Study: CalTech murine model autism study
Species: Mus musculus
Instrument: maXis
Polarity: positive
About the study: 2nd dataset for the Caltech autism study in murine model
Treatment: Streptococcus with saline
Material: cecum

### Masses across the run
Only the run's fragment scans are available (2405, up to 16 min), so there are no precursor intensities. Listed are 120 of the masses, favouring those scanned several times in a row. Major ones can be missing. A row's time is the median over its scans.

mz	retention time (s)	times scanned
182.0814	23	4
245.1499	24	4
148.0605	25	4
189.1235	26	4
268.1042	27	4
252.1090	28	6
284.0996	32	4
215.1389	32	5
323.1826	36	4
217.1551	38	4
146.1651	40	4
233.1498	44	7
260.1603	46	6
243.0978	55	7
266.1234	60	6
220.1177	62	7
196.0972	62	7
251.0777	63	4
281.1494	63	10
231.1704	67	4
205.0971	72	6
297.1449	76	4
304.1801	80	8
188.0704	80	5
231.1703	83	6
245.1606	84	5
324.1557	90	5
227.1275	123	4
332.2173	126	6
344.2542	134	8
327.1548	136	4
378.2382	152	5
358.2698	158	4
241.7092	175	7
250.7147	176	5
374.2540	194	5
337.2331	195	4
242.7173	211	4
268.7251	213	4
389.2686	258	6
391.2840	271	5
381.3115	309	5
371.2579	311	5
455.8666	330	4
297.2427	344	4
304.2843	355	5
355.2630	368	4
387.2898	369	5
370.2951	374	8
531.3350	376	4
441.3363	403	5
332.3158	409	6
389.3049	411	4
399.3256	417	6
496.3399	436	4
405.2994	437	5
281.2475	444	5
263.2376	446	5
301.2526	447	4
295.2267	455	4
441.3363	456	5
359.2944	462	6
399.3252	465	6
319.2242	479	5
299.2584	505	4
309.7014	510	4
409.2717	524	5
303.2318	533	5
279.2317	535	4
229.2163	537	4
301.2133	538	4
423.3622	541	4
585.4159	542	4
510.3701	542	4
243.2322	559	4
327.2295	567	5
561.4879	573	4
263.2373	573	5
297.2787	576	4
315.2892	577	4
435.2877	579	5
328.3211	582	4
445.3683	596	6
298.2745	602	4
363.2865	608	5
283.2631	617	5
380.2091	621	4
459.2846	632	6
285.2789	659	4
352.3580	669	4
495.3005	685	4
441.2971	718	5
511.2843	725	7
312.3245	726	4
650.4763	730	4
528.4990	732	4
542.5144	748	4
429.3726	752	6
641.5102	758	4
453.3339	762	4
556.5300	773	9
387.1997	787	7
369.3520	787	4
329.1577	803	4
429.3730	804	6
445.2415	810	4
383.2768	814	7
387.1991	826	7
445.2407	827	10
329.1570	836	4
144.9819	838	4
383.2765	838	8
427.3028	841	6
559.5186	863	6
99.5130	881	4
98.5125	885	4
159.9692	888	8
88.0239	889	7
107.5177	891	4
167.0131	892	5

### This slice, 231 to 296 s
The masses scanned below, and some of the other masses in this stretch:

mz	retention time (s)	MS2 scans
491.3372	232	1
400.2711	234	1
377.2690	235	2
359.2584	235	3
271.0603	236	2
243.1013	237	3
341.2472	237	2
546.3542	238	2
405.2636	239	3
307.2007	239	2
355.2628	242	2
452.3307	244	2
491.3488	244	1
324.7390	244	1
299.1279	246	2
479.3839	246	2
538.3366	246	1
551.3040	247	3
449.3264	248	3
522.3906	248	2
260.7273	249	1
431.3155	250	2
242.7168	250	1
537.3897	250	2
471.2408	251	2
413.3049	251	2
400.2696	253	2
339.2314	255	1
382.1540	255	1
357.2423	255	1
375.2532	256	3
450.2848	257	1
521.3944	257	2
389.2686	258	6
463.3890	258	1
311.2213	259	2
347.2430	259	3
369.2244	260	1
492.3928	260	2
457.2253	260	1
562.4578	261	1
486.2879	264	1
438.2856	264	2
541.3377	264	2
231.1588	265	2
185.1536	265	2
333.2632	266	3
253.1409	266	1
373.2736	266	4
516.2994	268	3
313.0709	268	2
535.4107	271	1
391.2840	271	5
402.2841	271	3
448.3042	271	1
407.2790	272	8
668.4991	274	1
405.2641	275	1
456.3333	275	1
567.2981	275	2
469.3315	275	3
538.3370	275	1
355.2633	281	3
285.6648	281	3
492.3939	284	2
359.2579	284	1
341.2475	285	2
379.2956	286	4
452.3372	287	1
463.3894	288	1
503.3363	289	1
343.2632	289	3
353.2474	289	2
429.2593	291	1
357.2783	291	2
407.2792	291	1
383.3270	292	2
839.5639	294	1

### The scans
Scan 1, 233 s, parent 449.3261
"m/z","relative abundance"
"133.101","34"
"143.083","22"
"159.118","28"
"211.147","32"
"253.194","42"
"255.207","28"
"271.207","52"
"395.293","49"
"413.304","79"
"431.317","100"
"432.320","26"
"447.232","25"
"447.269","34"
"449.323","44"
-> The ion is C27H45O5+. Class: Steroids and steroid derivatives.
Annotated peaks: 133.101 C10H13+; 211.147 C16H19+; 271.207 C19H27O+; 395.293 C27H39O2+; 413.304 C27H41O3+; 431.317 C27H43O4+; 449.323 C27H45O5+ (precursor)

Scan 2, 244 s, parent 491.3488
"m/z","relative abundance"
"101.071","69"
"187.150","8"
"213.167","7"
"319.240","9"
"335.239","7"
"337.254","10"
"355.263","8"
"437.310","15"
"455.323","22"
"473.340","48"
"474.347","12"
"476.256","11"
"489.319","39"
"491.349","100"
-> Tentative composition C28H47N2O5+.
Annotated peaks: 101.071 C4H9N2O+; 355.263 C24H35O2+; 473.340 C28H45N2O4+; 474.347 C28H46N2O4+•; 491.349 C28H47N2O5+ (precursor)

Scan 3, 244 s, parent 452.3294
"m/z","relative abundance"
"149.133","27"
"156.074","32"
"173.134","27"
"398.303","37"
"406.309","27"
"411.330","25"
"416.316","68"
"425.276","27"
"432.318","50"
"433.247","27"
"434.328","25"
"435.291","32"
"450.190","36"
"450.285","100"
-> No confident formula. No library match.

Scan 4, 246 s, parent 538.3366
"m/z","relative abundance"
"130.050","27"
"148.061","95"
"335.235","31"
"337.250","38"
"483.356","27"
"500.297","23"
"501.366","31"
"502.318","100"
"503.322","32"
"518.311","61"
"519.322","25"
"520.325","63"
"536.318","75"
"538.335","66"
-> The ion is C29H48NO8+.

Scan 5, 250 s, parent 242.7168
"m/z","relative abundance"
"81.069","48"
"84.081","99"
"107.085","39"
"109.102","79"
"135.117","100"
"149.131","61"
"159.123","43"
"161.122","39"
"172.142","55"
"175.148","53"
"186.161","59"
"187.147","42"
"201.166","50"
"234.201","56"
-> No confident formula. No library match.

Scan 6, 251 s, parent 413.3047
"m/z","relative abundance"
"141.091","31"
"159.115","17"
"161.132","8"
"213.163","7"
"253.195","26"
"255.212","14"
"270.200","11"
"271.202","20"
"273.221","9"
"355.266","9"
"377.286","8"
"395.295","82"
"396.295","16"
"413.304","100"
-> The ion is C27H41O3+. Class: Steroids and steroid derivatives.
Annotated peaks: 141.091 C8H13O2+; 213.163 C16H21+; 253.195 C19H25+; 255.212 C19H27+; 273.221 C19H29O+; 377.286 C27H37O+; 395.295 C27H39O2+; 413.304 C27H41O3+ (precursor)
Structure candidates for C27H40O3 [M+H]+, most likely first: Calcipotriol, C=C1C(=CC=C2CCCC3(C)C2CCC3C(C)C=CC(O)C2CC2)CC(O)CC1O, p=0.33; C=C1C(=CC=C2CCCC3(C)C2CCC3C(C)C=C=CC(C)(C)O)CC(O)CC1O, p=0.11; CC1=CC(=O)OC(C(C)C2CCC3C4CC=C5CC(O)CCC5(C)C4CCC23C)C1, p=0.05; none of these, p=0.51

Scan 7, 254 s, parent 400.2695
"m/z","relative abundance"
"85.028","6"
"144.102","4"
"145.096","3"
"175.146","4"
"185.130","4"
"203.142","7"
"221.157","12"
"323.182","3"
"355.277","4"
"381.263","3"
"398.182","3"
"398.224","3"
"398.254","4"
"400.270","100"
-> acylcarnitine; CAR 14:2;O2; C21H37NO6; [M+H]+.
Annotated peaks: 85.028 C4H5O2+; 144.102 C7H14NO2+; 400.270 C21H38NO6+ (precursor)

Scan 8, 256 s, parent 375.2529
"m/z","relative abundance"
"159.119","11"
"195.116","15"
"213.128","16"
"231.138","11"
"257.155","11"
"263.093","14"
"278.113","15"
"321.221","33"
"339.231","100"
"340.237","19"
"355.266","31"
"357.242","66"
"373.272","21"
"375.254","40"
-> The ion is C23H35O4+.
Annotated peaks: 195.116 C15H15+; 213.128 C15H17O+; 231.138 C15H19O2+; 257.155 C17H21O2+; 321.221 C23H29O+; 339.231 C23H31O2+; 357.242 C23H33O3+; 375.254 C23H35O4+ (precursor)
Structure candidates for C23H34O4 [M+H]+, most likely first: Digitoxigenin, CC12CCC(O)CC1CCC1C2CCC2(C)C(C3=CC(=O)OC3)CCC12O, p=0.05; CC12CCC(O)CC1CCC1C2CC(O)C2(C)C(C3=CC(=O)OC3)CCC12, p=0.04; CC12CCC(O)CC1CCC1(O)C2CCC2(C)C(C3=CC(=O)OC3)CCC21, p=0.04; CC(CC(=O)O)C1CCC2C3C(=O)CC4CC(=O)CCC4(C)C3CCC12C, p=0.04; Calcitroate, C=C1C(=CC=C2CCCC3(C)C2CCC3C(C)CC(=O)O)CC(O)CC1O, p=0.04; none of these, p=0.79

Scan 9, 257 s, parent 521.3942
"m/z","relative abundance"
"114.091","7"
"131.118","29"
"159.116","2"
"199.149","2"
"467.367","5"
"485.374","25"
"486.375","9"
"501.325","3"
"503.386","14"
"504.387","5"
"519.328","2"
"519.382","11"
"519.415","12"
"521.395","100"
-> Ion C30H53N2O5+, likely [M+H]+ of C30H52N2O5; structure open. Class: Steroids and steroid derivatives.
Annotated peaks: 114.091 C6H12NO+; 131.118 C6H15N2O+; 159.116 C12H15+; 199.149 C15H19+; 485.374 C30H49N2O3+; 503.386 C30H51N2O4+; 521.395 C30H53N2O5+ (precursor)

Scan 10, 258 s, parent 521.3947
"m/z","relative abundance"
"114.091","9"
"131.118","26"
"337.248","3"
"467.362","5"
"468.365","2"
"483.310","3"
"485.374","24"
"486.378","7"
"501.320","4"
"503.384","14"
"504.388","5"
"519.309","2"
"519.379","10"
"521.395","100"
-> Ion C30H53N2O5+, likely [M+H]+ of C30H52N2O5; structure open. Class: Steroids and steroid derivatives.
Annotated peaks: 114.091 C6H12NO+; 131.118 C6H15N2O+; 337.248 C19H33N2O3+; 467.362 C30H47N2O2+; 485.374 C30H49N2O3+; 503.384 C30H51N2O4+; 521.395 C30H53N2O5+ (precursor)

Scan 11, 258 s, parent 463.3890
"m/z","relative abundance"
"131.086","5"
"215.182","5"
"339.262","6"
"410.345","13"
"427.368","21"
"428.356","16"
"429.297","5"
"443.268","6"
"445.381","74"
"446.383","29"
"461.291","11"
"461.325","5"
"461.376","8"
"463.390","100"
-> Ion C28H51N2O3+, likely [M+H]+ of C28H50N2O3; structure open.
Annotated peaks: 131.086 C10H11+; 427.368 C28H47N2O+; 445.381 C28H49N2O2+; 463.390 C28H51N2O3+ (precursor)

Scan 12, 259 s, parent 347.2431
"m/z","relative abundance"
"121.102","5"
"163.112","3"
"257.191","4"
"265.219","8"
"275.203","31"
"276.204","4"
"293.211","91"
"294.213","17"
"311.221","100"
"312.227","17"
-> Ion C18H35O6+, likely [M+H]+ of C18H34O6; structure open. Class: Fatty Acyls.
Annotated peaks: 121.102 C9H13+; 257.191 C18H25O+; 293.211 C18H29O3+; 311.221 C18H31O4+
Structure candidates for C18H34O6 [M+H]+, most likely first: Phloionic acid, O=C(O)CCCCCCCC(O)C(O)CCCCCCCC(=O)O, p=0.46; 13-(2,3-dihydroxycyclopentyl)-6,7-dihydroxytridecanoic acid, O=C(O)CCCCC(O)C(O)CCCCCCC1CCC(O)C1O, p=0.03; none of these, p=0.51

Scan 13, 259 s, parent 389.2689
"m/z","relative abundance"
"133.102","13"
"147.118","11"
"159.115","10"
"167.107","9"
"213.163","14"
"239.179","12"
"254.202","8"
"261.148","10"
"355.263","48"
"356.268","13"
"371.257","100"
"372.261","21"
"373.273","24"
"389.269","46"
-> The ion is C24H37O4+. Class: Steroids and steroid derivatives.
Annotated peaks: 133.102 C10H13+; 147.118 C11H15+; 167.107 C10H15O2+; 239.179 C18H23+; 261.148 C16H21O3+; 371.257 C24H35O3+; 389.269 C24H37O4+ (precursor)

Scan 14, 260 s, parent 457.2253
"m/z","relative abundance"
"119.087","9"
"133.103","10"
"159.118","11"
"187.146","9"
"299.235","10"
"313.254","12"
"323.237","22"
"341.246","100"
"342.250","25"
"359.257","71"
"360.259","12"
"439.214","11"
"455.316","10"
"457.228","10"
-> Ion C23H37O7S+, likely [M+H]+ of C23H36O7S; structure open. Some main peaks are unassigned, so the spectrum may be mixed.

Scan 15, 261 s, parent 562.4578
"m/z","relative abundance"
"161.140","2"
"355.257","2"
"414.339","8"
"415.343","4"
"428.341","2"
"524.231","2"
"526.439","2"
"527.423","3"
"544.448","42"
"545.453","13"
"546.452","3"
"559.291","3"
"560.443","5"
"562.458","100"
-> Ion C33H60N3O4+, likely [M+H]+ of C33H59N3O4; structure open.
Annotated peaks: 414.339 C27H44NO2+; 415.343 C27H45NO2+•; 526.439 C33H56N3O2+; 527.423 C33H55N2O3+; 544.448 C33H58N3O3+; 562.458 C33H60N3O4+ (precursor)

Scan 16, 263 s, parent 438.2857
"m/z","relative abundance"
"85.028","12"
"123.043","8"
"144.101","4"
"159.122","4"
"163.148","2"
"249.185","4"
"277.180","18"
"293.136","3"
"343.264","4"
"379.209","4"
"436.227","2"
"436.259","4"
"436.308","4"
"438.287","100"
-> acylcarnitine; CAR 17:4;O2; C24H39NO6; [M+H]+. Only the carbons, unsaturation and extra oxygens of the chain are known.
Annotated peaks: 85.028 C4H5O2+; 144.101 C7H14NO2+; 163.148 C12H19+; 249.185 C16H25O2+; 277.180 C17H25O3+; 343.264 C23H35O2+; 438.287 C24H40NO6+ (precursor)

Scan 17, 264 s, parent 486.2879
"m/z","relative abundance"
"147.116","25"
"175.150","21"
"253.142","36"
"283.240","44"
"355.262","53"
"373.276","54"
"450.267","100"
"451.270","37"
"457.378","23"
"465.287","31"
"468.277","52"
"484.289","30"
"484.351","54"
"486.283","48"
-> Tentatively CC(CC(=O)NCCS(=O)(=O)O)C1CCC2C3C(O)CC4CC(O)CCC4(C)C3CCC12C or a related isomer (C25H43NO6S, [M+H]+).

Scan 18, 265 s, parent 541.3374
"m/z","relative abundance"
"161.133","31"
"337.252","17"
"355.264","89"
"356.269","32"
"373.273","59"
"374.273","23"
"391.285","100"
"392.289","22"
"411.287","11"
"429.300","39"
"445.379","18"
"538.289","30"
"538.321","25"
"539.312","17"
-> Low-mass fragments fit 161.133 C12H17+. No confident formula. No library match.

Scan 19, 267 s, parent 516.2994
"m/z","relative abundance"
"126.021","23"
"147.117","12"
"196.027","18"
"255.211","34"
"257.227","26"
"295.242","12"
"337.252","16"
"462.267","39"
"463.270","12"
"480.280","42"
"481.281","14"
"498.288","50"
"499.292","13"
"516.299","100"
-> Ion C26H46NO7S+, likely [M+H]+ of C26H45NO7S; structure open. Class: Steroids and steroid derivatives.
Annotated peaks: 126.021 C2H8NO3S+; 147.117 C11H15+; 196.027 C5H10NO5S+; 255.211 C19H27+; 257.227 C19H29+; 337.252 C24H33O+; 462.267 C26H40NO4S+; 480.280 C26H42NO5S+; 498.288 C26H44NO6S+

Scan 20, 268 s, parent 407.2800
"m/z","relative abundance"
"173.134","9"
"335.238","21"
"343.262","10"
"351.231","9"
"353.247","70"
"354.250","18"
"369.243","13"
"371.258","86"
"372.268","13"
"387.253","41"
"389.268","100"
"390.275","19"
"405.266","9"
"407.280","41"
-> Ion C24H39O5+, likely [M+H]+ of C24H38O5; structure open. Class: Steroids and steroid derivatives.
Annotated peaks: 335.238 C24H31O+; 343.262 C23H35O2+; 353.247 C24H33O2+; 371.258 C24H35O3+; 389.268 C24H37O4+; 390.275 C24H38O4+•; 407.280 C24H39O5+ (precursor)

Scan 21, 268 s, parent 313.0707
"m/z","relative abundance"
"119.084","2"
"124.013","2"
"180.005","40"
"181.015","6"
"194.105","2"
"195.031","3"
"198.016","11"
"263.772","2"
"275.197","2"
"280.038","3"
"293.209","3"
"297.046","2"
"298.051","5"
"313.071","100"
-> The ion is C17H13O6+.
Annotated peaks: 198.016 C8H6O6+•; 313.071 C17H13O6+ (precursor)
Structure candidates for C17H12O6 [M+H]+, most likely first: Irisone A, COc1ccccc1-c1coc2cc3c(c(O)c2c1=O)OCO3, p=0.09; Betavulgarin, COc1c2c(cc3occ(-c4ccccc4O)c(=O)c13)OCO2, p=0.07; COc1c2c(cc3c(=O)c(-c4ccc(O)cc4)coc13)OCO2, p=0.03; none of these, p=0.81

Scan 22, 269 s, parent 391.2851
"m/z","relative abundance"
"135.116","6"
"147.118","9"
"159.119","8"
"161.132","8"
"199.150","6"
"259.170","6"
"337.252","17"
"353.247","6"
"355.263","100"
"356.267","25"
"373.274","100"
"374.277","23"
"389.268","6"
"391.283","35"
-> The ion is C24H39O4+. Class: Steroids and steroid derivatives.
Annotated peaks: 135.116 C10H15+; 161.132 C12H17+; 259.170 C17H23O2+; 337.252 C24H33O+; 355.263 C24H35O2+; 373.274 C24H37O3+; 391.283 C24H39O4+ (precursor)

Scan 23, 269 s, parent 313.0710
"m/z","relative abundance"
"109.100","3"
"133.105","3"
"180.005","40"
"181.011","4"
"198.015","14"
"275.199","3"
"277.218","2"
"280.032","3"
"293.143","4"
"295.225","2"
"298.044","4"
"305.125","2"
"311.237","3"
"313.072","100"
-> The ion is C17H13O6+.
Annotated peaks: 198.015 C8H6O6+•; 313.072 C17H13O6+ (precursor)
Structure candidates for C17H12O6 [M+H]+, most likely first: Betavulgarin, COc1c2c(cc3occ(-c4ccccc4O)c(=O)c13)OCO2, p=0.21; COc1ccc(-c2coc3cc(C(=O)O)cc(O)c3c2=O)cc1, p=0.08; Irisone A, COc1ccccc1-c1coc2cc3c(c(O)c2c1=O)OCO3, p=0.06; Irisolone, COc1c2c(cc3occ(-c4ccc(O)cc4)c(=O)c13)OCO2, p=0.03; none of these, p=0.62

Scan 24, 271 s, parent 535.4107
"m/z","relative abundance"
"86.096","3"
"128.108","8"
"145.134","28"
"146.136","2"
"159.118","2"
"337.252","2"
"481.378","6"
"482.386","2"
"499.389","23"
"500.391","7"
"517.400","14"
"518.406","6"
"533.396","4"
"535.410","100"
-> Ion C31H55N2O5+, likely [M+H]+ of C31H54N2O5; structure open. Class: Steroids and steroid derivatives.
Annotated peaks: 86.096 C5H12N+; 128.108 C7H14NO+; 145.134 C7H17N2O+; 159.118 C12H15+; 481.378 C31H49N2O2+; 482.386 C28H52NO5+; 499.389 C31H51N2O3+; 517.400 C31H53N2O4+; 535.410 C31H55N2O5+ (precursor)
Structure candidates for C31H54N2O5 [M+H]+, most likely first: CC(=O)NCCCCCNC(=O)CCC(C)C1CCC2C3C(O)C(O)C4CC(O)CCC4(C)C3CCC12C (in silico), p=0.16; none of these, p=0.84

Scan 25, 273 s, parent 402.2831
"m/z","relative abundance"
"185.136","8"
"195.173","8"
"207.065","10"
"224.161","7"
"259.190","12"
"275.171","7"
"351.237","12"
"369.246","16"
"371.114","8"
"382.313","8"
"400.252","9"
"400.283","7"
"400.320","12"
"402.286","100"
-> No confident formula. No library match.

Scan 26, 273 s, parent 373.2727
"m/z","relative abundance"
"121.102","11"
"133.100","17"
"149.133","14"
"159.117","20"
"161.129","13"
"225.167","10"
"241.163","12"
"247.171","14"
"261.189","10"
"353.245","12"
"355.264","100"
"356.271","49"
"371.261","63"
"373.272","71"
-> The ion is C24H37O3+. Class: Steroids and steroid derivatives.
Annotated peaks: 121.102 C9H13+; 149.133 C11H17+; 159.117 C12H15+; 355.264 C24H35O2+; 356.271 C24H36O2+•; 373.272 C24H37O3+ (precursor)

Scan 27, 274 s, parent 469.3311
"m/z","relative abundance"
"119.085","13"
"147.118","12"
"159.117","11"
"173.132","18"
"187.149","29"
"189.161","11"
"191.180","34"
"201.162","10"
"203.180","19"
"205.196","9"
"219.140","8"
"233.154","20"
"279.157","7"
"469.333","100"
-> The ion is C30H45O4+.
Annotated peaks: 119.085 C9H11+; 147.118 C11H15+; 159.117 C12H15+; 173.132 C13H17+; 187.149 C14H19+; 191.180 C14H23+; 203.180 C15H23+; 205.196 C15H25+; 233.154 C15H21O2+; 469.333 C30H45O4+ (precursor)

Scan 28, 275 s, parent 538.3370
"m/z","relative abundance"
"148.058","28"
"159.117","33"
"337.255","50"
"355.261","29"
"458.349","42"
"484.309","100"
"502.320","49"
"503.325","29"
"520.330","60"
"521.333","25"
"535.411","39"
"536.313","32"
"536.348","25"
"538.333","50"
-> Low-mass fragments fit 159.117 C12H15+. No confident formula. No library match.

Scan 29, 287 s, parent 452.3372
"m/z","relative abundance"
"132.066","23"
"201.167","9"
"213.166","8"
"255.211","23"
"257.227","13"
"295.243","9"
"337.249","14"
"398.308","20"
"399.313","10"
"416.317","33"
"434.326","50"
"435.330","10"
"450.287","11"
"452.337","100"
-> The ion is C26H46NO5+.
Annotated peaks: 132.066 C5H10NO3+; 257.227 C19H29+; 398.308 C26H40NO2+; 416.317 C26H42NO3+; 434.326 C26H44NO4+; 452.337 C26H46NO5+ (precursor)

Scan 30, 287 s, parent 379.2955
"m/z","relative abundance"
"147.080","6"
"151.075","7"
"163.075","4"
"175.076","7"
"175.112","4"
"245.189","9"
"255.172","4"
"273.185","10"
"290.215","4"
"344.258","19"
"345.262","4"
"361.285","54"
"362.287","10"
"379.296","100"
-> Ion C22H39N2O3+, likely [M+H]+ of C22H38N2O3; structure open.
Annotated peaks: 147.080 C10H11O+; 151.075 C9H11O2+; 163.075 C10H11O2+; 175.076 C11H11O2+; 175.112 C12H15O+; 245.189 C17H25O+; 255.172 C13H23N2O3+; 344.258 C22H34NO2+; 361.285 C22H37N2O2+; 379.296 C22H39N2O3+ (precursor)

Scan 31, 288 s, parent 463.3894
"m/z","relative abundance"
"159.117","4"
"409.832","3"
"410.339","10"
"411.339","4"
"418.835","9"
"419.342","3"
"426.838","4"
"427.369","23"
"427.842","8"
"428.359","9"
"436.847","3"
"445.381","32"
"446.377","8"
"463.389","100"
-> The ion is C28H51N2O3+.
Annotated peaks: 159.117 C12H15+; 411.339 C27H43N2O+; 419.342 C26H45NO3+•; 427.369 C28H47N2O+; 445.381 C28H49N2O2+; 463.389 C28H51N2O3+ (precursor)

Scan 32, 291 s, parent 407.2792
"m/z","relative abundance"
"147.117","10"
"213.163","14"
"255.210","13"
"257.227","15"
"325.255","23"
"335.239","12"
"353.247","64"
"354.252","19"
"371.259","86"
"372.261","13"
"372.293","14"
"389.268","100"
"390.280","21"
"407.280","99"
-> The ion is C24H39O5+. Class: Steroids and steroid derivatives.
Annotated peaks: 147.117 C11H15+; 213.163 C16H21+; 255.210 C19H27+; 257.227 C19H29+; 335.239 C24H31O+; 353.247 C24H33O2+; 371.259 C24H35O3+; 389.268 C24H37O4+; 407.280 C24H39O5+ (precursor)

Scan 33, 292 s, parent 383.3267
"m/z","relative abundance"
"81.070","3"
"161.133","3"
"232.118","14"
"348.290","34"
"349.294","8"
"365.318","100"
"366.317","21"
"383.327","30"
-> Ion C22H43N2O3+, likely [M+H]+ of C22H42N2O3; structure open.
Annotated peaks: 348.290 C22H38NO2+; 365.318 C22H41N2O2+; 383.327 C22H43N2O3+ (precursor)

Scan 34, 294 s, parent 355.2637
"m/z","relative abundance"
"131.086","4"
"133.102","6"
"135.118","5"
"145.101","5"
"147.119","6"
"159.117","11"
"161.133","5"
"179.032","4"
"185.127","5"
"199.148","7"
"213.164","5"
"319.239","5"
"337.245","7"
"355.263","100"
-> The ion is C24H35O2+.
Annotated peaks: 131.086 C10H11+; 133.102 C10H13+; 145.101 C11H13+; 159.117 C12H15+; 161.133 C12H17+; 199.148 C15H19+; 213.164 C16H21+; 355.263 C24H35O2+ (precursor)

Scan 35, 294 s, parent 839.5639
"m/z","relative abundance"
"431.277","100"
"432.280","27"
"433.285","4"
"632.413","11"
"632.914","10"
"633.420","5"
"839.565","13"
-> The ion is C48H80NaO10+. Class: Steroids and steroid derivatives.
Annotated peaks: 431.277 C24H40NaO5+; 839.565 C48H80NaO10+ (precursor)

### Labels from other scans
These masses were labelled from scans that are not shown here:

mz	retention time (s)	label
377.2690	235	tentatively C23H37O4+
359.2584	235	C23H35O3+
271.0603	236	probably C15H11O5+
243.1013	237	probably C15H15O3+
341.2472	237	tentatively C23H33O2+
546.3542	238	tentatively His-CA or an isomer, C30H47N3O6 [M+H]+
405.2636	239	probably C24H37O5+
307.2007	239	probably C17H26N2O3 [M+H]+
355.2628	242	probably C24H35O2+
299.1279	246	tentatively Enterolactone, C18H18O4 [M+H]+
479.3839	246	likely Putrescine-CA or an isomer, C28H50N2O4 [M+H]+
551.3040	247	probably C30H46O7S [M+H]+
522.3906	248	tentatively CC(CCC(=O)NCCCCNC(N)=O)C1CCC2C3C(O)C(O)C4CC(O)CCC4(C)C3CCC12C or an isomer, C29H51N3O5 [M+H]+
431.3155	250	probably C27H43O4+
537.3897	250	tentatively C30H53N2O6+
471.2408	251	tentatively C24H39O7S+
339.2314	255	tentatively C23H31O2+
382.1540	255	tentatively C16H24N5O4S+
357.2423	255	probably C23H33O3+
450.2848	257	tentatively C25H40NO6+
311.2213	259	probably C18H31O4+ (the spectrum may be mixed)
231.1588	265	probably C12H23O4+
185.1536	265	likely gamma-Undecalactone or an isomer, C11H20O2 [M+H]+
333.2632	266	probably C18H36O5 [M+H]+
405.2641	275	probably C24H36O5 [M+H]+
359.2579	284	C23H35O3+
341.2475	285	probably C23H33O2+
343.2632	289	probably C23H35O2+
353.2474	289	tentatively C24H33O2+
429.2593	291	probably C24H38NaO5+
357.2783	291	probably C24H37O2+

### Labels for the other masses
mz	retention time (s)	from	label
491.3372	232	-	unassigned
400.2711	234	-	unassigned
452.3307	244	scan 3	unassigned
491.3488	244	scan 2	tentatively C28H47N2O5+
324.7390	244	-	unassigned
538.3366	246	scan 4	probably C29H48NO8+
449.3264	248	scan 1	C27H45O5+
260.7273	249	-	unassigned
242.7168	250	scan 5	unassigned
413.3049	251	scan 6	C27H41O3+
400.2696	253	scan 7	CAR 14:2;O2, C21H37NO6 [M+H]+
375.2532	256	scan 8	C23H35O4+
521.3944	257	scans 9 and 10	probably C30H52N2O5 [M+H]+
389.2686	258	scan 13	C24H37O4+
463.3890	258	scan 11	probably C28H50N2O3 [M+H]+
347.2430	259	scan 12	probably C18H34O6 [M+H]+
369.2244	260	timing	probably [M+Na]+ of the molecule that gives 347.2430 (C18H34O6)
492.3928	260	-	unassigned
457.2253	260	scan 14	probably C23H36O7S [M+H]+ (the spectrum may be mixed)
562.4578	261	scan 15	probably C33H59N3O4 [M+H]+
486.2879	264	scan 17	tentatively CC(CC(=O)NCCS(=O)(=O)O)C1CCC2C3C(O)CC4CC(O)CCC4(C)C3CCC12C or an isomer, C25H43NO6S [M+H]+
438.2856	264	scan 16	CAR 17:4;O2, C24H39NO6 [M+H]+
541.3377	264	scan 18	unassigned
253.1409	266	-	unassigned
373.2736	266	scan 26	C24H37O3+
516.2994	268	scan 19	probably C26H45NO7S [M+H]+
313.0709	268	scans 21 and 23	C17H13O6+
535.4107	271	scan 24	probably C31H54N2O5 [M+H]+
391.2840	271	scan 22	C24H39O4+
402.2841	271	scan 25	unassigned
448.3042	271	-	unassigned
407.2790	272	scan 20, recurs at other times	probably C24H38O5 [M+H]+ (perhaps background, or a peak's tail)
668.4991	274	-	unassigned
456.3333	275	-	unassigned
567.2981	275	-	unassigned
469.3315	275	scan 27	C30H45O4+
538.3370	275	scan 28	unassigned
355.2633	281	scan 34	C24H35O2+
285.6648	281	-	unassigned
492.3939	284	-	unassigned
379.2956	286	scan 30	probably C22H38N2O3 [M+H]+
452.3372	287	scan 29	C26H46NO5+
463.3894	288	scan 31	C28H51N2O3+
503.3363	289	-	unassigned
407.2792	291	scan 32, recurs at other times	C24H39O5+ (perhaps background, or a peak's tail)
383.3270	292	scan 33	probably C22H42N2O3 [M+H]+
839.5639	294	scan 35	C48H80NaO10+

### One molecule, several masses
- At 259 s, 2 masses probably come from one molecule, C18H34O6: 347.2430 [M+H]+ and 369.2244 [M+Na]+.